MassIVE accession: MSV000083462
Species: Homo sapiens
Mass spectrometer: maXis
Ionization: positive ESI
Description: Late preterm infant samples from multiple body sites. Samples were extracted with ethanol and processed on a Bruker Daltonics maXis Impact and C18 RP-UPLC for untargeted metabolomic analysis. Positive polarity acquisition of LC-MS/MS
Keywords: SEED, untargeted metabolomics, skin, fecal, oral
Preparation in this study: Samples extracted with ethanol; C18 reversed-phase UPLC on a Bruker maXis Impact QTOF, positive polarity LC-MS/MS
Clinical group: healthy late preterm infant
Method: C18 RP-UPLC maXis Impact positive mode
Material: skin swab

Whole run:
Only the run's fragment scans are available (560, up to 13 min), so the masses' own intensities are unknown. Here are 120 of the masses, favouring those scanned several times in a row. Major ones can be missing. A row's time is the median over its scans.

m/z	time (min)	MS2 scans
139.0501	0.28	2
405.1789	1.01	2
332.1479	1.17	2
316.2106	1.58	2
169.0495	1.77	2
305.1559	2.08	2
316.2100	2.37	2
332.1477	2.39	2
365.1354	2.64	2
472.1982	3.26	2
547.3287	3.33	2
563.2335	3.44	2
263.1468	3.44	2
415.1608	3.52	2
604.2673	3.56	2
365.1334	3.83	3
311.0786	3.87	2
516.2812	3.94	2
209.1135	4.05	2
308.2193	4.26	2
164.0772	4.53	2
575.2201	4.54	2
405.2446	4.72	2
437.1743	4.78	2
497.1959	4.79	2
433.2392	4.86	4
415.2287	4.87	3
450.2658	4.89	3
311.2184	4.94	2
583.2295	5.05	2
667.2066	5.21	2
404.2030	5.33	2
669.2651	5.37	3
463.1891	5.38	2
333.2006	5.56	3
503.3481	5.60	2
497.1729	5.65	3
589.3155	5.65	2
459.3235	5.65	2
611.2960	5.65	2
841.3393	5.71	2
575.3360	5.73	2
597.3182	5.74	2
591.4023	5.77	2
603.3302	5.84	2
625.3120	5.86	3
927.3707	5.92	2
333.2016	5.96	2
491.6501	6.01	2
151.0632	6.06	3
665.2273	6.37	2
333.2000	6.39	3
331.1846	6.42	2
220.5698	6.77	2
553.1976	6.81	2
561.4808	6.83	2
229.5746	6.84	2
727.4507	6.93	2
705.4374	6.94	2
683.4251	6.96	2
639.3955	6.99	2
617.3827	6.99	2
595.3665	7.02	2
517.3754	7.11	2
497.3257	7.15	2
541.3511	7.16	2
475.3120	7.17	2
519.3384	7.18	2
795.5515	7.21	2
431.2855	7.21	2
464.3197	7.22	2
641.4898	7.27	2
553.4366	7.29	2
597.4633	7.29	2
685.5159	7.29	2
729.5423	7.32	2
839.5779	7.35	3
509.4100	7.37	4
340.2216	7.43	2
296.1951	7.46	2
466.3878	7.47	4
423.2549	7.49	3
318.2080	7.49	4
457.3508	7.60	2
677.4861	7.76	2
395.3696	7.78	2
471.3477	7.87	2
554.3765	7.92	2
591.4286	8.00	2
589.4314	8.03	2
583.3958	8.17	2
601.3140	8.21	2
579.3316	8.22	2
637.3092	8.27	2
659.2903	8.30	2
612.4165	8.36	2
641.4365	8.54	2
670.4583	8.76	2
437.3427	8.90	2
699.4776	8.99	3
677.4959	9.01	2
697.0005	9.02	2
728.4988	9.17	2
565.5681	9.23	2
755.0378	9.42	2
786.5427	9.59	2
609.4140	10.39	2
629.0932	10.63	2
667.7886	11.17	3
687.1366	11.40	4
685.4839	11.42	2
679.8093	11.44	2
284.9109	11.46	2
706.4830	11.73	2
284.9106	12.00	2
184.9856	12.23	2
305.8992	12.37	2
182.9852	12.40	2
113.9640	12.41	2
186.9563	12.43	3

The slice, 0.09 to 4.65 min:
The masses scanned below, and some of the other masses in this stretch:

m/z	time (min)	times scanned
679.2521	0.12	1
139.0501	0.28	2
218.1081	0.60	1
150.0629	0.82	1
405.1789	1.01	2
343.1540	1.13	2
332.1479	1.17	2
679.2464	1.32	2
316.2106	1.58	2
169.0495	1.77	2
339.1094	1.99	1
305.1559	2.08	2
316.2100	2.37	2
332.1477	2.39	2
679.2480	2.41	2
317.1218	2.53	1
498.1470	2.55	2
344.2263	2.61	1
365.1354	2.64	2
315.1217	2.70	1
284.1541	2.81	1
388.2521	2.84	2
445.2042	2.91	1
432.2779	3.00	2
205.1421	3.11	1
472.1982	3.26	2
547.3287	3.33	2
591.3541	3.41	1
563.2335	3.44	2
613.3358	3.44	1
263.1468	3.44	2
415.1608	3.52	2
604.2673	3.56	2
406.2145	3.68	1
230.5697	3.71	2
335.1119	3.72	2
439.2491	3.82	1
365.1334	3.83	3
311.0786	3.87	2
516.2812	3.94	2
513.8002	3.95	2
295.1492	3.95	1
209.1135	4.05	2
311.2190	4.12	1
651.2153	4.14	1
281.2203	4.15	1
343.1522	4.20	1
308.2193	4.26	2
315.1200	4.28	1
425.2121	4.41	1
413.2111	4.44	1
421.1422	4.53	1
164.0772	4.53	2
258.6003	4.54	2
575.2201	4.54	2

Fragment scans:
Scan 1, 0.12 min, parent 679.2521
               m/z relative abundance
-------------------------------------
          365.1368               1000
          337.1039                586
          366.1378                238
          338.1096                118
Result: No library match. Candidate ion formulas, none certain: C40H39O10+ 0.13.

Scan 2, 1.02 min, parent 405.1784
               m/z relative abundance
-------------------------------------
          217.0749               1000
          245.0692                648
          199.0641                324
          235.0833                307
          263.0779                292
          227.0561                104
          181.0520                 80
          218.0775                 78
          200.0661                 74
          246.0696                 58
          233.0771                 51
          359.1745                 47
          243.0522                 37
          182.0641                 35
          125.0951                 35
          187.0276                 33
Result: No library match. Candidate ion formulas, none certain: C19H25N4O6+ 0.27.

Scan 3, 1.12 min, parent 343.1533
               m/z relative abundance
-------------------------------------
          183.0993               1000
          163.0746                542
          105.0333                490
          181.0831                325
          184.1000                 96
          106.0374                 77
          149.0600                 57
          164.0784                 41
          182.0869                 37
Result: Best ion formula, uncertain: C20H23O5+. Some main peaks are unassigned, so the spectrum may be mixed.

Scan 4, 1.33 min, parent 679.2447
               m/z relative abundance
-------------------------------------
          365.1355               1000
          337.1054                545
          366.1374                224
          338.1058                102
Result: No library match. Candidate ion formulas, none certain: C29H43O18+ 0.36.

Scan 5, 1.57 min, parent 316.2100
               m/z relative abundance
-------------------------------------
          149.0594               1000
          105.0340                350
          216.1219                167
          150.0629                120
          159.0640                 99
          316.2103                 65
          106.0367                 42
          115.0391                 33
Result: Tentatively COC(=O)CCC(=O)OCCN1C(C)(C)CC(O)CC1(C)C or a related isomer (C16H29NO5, [M+H]+). A better scan would help confirm this.
Possible structures for C16H29NO5 [M+H]+ (probability):
  COC(=O)CCC(=O)OCCN1C(C)(C)CC(O)CC1(C)C, p=33%
  C=C(CC(=O)OC)OOCCN1C(C)(C)CC(O)CC1(C)C, p=6%
  COC(=O)CCC(=O)OCCN1C(C)(C)CCC(O)C1(C)C, p=4%
  not listed, p=57%
Assigned peaks:
  105.0340: C7H5O+
  149.0594: C9H9O2+
  159.0640: C7H11O4+ loss of C9H19NO
  216.1219: C10H18NO4+ loss of C6H12O
  316.2103: precursor

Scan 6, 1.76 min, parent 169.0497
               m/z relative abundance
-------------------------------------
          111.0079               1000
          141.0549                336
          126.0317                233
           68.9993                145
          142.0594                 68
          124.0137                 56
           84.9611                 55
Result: Tentatively 2,6-Dimethoxyquinone, COC1=CC(=O)C=C(OC)C1=O (C8H8O4, [M+H]+). Likely class: Organooxygen compounds.
Possible structures for C8H8O4 [M+H]+ (probability):
  2,6-Dimethoxyquinone, COC1=CC(=O)C=C(OC)C1=O, p=60%
  2,5-Dimethoxy-1,4-benzoquinone, COC1=CC(=O)C(OC)=CC1=O, p=14%
  4,5-dimethoxycyclohexa-3,5-diene-1,2-dione, COC1=CC(=O)C(=O)C=C1OC, p=5%
  3,5-dimethoxycyclohexa-3,5-diene-1,2-dione, COC1=CC(=O)C(=O)C(OC)=C1, p=4%
  not listed, p=17%
Assigned peaks:
  111.0079: C5H3O3+ loss of C3H6O
  141.0549: C7H9O3+ loss of CO

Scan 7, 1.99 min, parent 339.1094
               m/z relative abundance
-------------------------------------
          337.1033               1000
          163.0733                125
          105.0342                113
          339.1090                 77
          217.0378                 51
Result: Tentatively Diethylene glycol dibenzoate, O=C(OCCOCCOC(=O)c1ccccc1)c1ccccc1 (C18H18O5, [M+Na]+). What was isolated is the M+2 isotope of that ion.

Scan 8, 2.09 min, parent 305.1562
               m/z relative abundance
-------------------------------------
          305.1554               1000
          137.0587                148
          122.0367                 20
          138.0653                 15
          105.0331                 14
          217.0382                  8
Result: [M+Na]+ of C12H26O7, probably Hexaethylene glycol, OCCOCCOCCOCCOCCOCCO. Another ion of the same compound would help confirm this.

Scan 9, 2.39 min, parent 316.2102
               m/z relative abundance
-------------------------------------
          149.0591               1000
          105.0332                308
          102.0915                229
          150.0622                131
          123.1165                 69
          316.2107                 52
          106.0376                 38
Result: Likely formula C16H29NO5 ([M+H]+, ion C16H30NO5+). A better scan would help confirm this.
Possible structures for C16H29NO5 [M+H]+ (probability):
  COC(=O)CCC(=O)OCCN1C(C)(C)CC(O)CC1(C)C, p=9%
  CC1(C)CC(OC(=O)CCCC(=O)O)CC(C)(C)N1CCO (in silico), p=3%
  not listed, p=88%
Assigned peaks:
  102.0915: C5H12NO+
  105.0332: C7H5O+
  123.1165: C9H15+ loss of C7H15NO5
  149.0591: C9H9O2+
  316.2107: precursor

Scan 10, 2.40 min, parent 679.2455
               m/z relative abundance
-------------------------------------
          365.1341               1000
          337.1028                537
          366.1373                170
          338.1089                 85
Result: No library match. Candidate ion formulas, none certain: C29H43O18+ 0.41.

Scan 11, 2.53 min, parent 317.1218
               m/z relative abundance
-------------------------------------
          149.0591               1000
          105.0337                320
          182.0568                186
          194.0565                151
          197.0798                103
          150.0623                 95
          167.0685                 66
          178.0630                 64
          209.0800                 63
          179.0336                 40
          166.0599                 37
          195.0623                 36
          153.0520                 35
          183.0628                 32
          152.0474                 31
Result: Best ion formula, uncertain: C14H21O8+. The call may need more than this one scan.
Assigned peaks:
  105.0337: C7H5O+
  149.0591: C9H9O2+ loss of C5H12O6
  197.0798: C10H13O4+ loss of C4H8O4
  209.0800: C11H13O4+ loss of C3H8O4

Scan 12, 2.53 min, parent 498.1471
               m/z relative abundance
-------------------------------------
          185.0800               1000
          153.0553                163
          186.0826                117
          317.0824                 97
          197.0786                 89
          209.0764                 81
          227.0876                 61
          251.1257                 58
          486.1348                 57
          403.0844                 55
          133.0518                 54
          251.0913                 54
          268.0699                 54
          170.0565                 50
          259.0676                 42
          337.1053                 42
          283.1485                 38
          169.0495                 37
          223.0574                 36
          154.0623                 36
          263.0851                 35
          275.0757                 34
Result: Best ion formula, uncertain: C19H29N3NaO9S+. Another ion of the same compound would help confirm this.
Assigned peaks:
  153.0553: C8H9O3+
  259.0676: C11H12N2NaO4+

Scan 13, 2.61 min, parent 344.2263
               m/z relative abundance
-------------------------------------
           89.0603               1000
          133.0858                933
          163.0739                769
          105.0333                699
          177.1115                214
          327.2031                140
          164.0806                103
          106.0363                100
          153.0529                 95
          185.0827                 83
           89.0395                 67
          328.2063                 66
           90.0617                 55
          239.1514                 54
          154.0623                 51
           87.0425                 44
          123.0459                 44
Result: [M+NH4]+ of C14H30O8, probably heptaethylene glycol, OCCOCCOCCOCCOCCOCCOCCO. Likely class: Organooxygen compounds.
Possible structures for C14H30O8 [M+NH4]+ (probability):
  heptaethylene glycol, OCCOCCOCCOCCOCCOCCOCCO, p=88%
  not listed, p=12%
Assigned peaks:
  87.0425: C4H7O2+
  89.0395: C7H5+
  89.0603: C4H9O2+ from *CCOCCO
  105.0333: C7H5O+
  123.0459: C7H7O2+
  133.0858: C6H13O3+ from *CCOCCOCCO
  163.0739: C10H11O2+
  177.1115: C8H17O4+ from *CCOCCOCCOCCO
  185.0827: C9H13O4+
  327.2031: C14H31O8+ loss of NH3

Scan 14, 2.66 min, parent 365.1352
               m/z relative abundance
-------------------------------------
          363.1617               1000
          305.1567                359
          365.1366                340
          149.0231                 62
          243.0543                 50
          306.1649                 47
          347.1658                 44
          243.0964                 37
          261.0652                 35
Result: Best ion formula, uncertain: C20H22NaO5+. Another ion of the same compound would help confirm this. Some main peaks are unassigned, so the spectrum may be mixed.

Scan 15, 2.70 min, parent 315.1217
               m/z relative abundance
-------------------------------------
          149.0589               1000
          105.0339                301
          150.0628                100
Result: Tentatively Diethylene glycol dibenzoate, O=C(OCCOCCOC(=O)c1ccccc1)c1ccccc1 (C18H18O5, [M+H]+). A better scan would help confirm this.
Possible structures for C18H18O5 [M+H]+ (probability):
  Diethylene glycol dibenzoate, O=C(OCCOCCOC(=O)c1ccccc1)c1ccccc1, p=63%
  not listed, p=37%
Assigned peaks:
  105.0339: C7H5O+
  149.0589: C9H9O2+ loss of C9H10O3

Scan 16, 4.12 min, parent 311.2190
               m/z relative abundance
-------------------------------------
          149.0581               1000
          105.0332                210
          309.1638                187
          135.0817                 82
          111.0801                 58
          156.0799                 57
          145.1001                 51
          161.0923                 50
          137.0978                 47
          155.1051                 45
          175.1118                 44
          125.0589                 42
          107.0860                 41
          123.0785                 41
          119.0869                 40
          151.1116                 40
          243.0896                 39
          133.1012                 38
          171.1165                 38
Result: Best ion formula, uncertain: C18H31O4+.
Assigned peaks:
  105.0332: C7H5O+
  107.0860: C8H11+
  111.0801: C7H11O+
  119.0869: C9H11+ loss of C9H20O4
  125.0589: C7H9O2+ loss of C11H22O2
  135.0817: C9H11O+ loss of C9H20O3
  137.0978: C9H13O+ loss of C9H18O3
  145.1001: C11H13+
  149.0581: C9H9O2+
  151.1116: C10H15O+ loss of C8H16O3
  155.1051: C9H15O2+ loss of C9H16O2

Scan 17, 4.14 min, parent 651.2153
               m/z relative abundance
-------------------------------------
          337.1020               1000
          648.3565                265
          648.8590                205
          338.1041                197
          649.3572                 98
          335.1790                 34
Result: Best ion formula, uncertain: C36H36NaO10+.

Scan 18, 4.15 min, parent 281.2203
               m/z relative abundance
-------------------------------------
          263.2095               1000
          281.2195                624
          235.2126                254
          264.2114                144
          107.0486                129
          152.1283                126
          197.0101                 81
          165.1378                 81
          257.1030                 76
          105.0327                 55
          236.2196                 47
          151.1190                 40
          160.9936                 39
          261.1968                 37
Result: Best ion formula, uncertain: C16H29N2O2+.
Assigned peaks:
  105.0327: C7H5O+
  107.0486: C7H7O+ loss of C9H22N2O
  165.1378: C10H17N2+ loss of C6H12O2
  263.2095: C16H27N2O+ loss of H2O

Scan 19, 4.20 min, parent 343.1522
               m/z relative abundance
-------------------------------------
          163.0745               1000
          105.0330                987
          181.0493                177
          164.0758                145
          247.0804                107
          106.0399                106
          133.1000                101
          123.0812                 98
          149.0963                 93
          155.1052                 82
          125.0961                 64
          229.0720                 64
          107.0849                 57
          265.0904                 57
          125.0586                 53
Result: Tentatively Di(propylene glycol) dibenzoate, CC(COCC(C)OC(=O)c1ccccc1)OC(=O)c1ccccc1 (C20H22O5, [M+H]+). Likely class: Benzene and substituted derivatives.
Possible structures for C20H22O5 [M+H]+ (probability):
  Di(propylene glycol) dibenzoate, CC(COCC(C)OC(=O)c1ccccc1)OC(=O)c1ccccc1, p=58%
  2-(2-benzoyloxypropoxy)propyl benzoate, CC(COC(=O)c1ccccc1)OCC(C)OC(=O)c1ccccc1, p=11%
  3-(3-benzoyloxypropoxy)propyl benzoate, O=C(OCCCOCCCOC(=O)c1ccccc1)c1ccccc1, p=10%
  2-(1-benzoyloxypropan-2-yloxy)propyl benzoate, CC(COC(=O)c1ccccc1)OC(C)COC(=O)c1ccccc1, p=9%
  not listed, p=12%
Assigned peaks:
  105.0330: C7H5O+
  107.0849: C8H11+
  123.0812: C8H11O+
  125.0586: C7H9O2+
  125.0961: C8H13O+
  133.1000: C10H13+
  149.0963: C10H13O+ loss of C10H10O4
  155.1052: C9H15O2+ loss of C11H8O3
  163.0745: C10H11O2+ loss of C10H12O3
  181.0493: C9H9O4+ loss of C11H14O

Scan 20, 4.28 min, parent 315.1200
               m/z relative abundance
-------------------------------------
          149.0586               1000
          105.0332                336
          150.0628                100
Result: Likely formula C18H18O5 ([M+H]+, ion C18H19O5+). A better scan would help confirm this.
Possible structures for C18H18O5 [M+H]+ (probability):
  Diethylene glycol dibenzoate, O=C(OCCOCCOC(=O)c1ccccc1)c1ccccc1, p=28%
  4'-Hydroxyenterolactone, O=C1OCC(Cc2ccc(O)c(O)c2)C1Cc1cccc(O)c1, p=4%
  not listed, p=68%
Assigned peaks:
  105.0332: C7H5O+
  149.0586: C9H9O2+ loss of C9H10O3

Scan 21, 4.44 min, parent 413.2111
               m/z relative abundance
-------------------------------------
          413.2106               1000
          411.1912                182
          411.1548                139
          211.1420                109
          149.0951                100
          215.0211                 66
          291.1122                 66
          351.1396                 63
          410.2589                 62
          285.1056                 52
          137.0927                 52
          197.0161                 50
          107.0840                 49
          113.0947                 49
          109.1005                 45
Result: Best ion formula, uncertain: C20H33N2O5S+. A better scan would help confirm this.

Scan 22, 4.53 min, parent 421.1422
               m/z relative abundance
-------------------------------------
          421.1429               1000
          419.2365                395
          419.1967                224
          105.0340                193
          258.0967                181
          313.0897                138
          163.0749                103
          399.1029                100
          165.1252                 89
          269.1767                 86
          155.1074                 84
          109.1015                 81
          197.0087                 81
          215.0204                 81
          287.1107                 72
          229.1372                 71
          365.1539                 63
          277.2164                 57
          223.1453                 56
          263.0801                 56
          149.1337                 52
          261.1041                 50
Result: Best ion formula, uncertain: C19H26NaO9+. A better scan would help confirm this.
Assigned peaks:
  105.0340: C7H5O+
  109.1015: C8H13+
  149.1337: C11H17+
  155.1074: C9H15O2+
  165.1252: C9H18NaO+
  197.0087: C8H5O6+
  215.0204: C8H7O7+
  269.1767: C15H25O4+ loss of C4HNaO5
  365.1539: C17H26NaO7+ loss of C2O2
  421.1429: precursor

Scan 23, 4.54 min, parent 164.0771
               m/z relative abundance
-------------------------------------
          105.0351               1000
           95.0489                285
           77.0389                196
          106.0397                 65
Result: The ion is C10H11O2+. What was isolated is the M+1 isotope of that ion.

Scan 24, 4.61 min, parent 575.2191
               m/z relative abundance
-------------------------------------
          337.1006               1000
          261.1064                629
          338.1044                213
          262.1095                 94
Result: Best ion formula, uncertain: C31H36NaO9+. Some main peaks are unassigned, so the spectrum may be mixed.

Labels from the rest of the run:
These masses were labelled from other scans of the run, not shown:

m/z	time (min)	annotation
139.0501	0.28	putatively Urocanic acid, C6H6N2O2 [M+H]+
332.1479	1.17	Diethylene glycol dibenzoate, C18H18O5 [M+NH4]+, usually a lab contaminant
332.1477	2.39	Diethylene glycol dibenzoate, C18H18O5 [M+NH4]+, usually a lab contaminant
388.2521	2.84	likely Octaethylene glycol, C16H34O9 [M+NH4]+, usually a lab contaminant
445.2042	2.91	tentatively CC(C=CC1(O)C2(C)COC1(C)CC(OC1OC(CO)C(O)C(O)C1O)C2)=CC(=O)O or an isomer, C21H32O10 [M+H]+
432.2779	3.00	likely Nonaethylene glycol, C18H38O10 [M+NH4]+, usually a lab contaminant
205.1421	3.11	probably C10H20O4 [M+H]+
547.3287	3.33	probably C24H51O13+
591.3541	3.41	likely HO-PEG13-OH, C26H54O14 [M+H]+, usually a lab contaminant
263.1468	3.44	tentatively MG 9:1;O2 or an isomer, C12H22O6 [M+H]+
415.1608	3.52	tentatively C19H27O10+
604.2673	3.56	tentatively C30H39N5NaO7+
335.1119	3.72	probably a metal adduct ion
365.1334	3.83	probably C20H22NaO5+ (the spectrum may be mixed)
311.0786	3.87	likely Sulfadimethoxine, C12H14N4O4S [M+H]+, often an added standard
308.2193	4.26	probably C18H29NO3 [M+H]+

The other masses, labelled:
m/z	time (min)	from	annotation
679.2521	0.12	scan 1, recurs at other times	unknown (perhaps background, or a peak's tail)
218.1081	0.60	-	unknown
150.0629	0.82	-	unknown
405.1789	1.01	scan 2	unknown
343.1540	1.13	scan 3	tentatively C20H23O5+ (the spectrum may be mixed)
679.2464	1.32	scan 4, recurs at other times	unknown (perhaps background, or a peak's tail)
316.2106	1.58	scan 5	tentatively COC(=O)CCC(=O)OCCN1C(C)(C)CC(O)CC1(C)C or an isomer, C16H29NO5 [M+H]+, usually a lab contaminant
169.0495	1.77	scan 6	tentatively 2,6-Dimethoxyquinone, C8H8O4 [M+H]+
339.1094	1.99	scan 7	perhaps an isotope peak of C18H18NaO5+
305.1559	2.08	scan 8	likely Hexaethylene glycol, C12H26O7 [M+Na]+, usually a lab contaminant
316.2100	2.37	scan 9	probably C16H29NO5 [M+H]+
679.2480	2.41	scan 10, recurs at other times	unknown (perhaps background, or a peak's tail)
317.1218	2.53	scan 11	tentatively C14H21O8+
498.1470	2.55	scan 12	tentatively C19H29N3NaO9S+
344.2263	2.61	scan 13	likely heptaethylene glycol, C14H30O8 [M+NH4]+, usually a lab contaminant
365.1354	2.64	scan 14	tentatively C20H22NaO5+ (the spectrum may be mixed)
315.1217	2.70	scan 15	tentatively Diethylene glycol dibenzoate, C18H18O5 [M+H]+, usually a lab contaminant
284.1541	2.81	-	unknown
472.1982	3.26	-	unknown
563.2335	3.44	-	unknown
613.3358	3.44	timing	probably [M+Na]+ of the molecule that gives 591.3541 (likely HO-PEG13-OH), usually a lab contaminant
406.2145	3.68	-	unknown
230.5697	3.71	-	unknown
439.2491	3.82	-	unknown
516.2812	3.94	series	likely a PEG-type polymer or detergent, in a series 44.026 Da apart in neutral mass
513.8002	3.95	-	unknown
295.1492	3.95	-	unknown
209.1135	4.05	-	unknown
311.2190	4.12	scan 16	tentatively C18H31O4+
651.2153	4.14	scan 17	tentatively C36H36NaO10+
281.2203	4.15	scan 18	tentatively C16H29N2O2+
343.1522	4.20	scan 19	tentatively Di(propylene glycol) dibenzoate, C20H22O5 [M+H]+, usually a lab contaminant
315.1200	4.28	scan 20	probably C18H18O5 [M+H]+
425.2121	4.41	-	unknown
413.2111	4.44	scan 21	tentatively C20H33N2O5S+
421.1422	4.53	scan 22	tentatively C19H26NaO9+
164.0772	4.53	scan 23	perhaps an isotope peak of C10H11O2+
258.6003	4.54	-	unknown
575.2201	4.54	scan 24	tentatively C31H36NaO9+ (the spectrum may be mixed)

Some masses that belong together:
- At 3.41 min, 2 masses probably come from one molecule, likely HO-PEG13-OH (C26H54O14), usually a lab contaminant: 591.3541 [M+H]+ and 613.3358 [M+Na]+.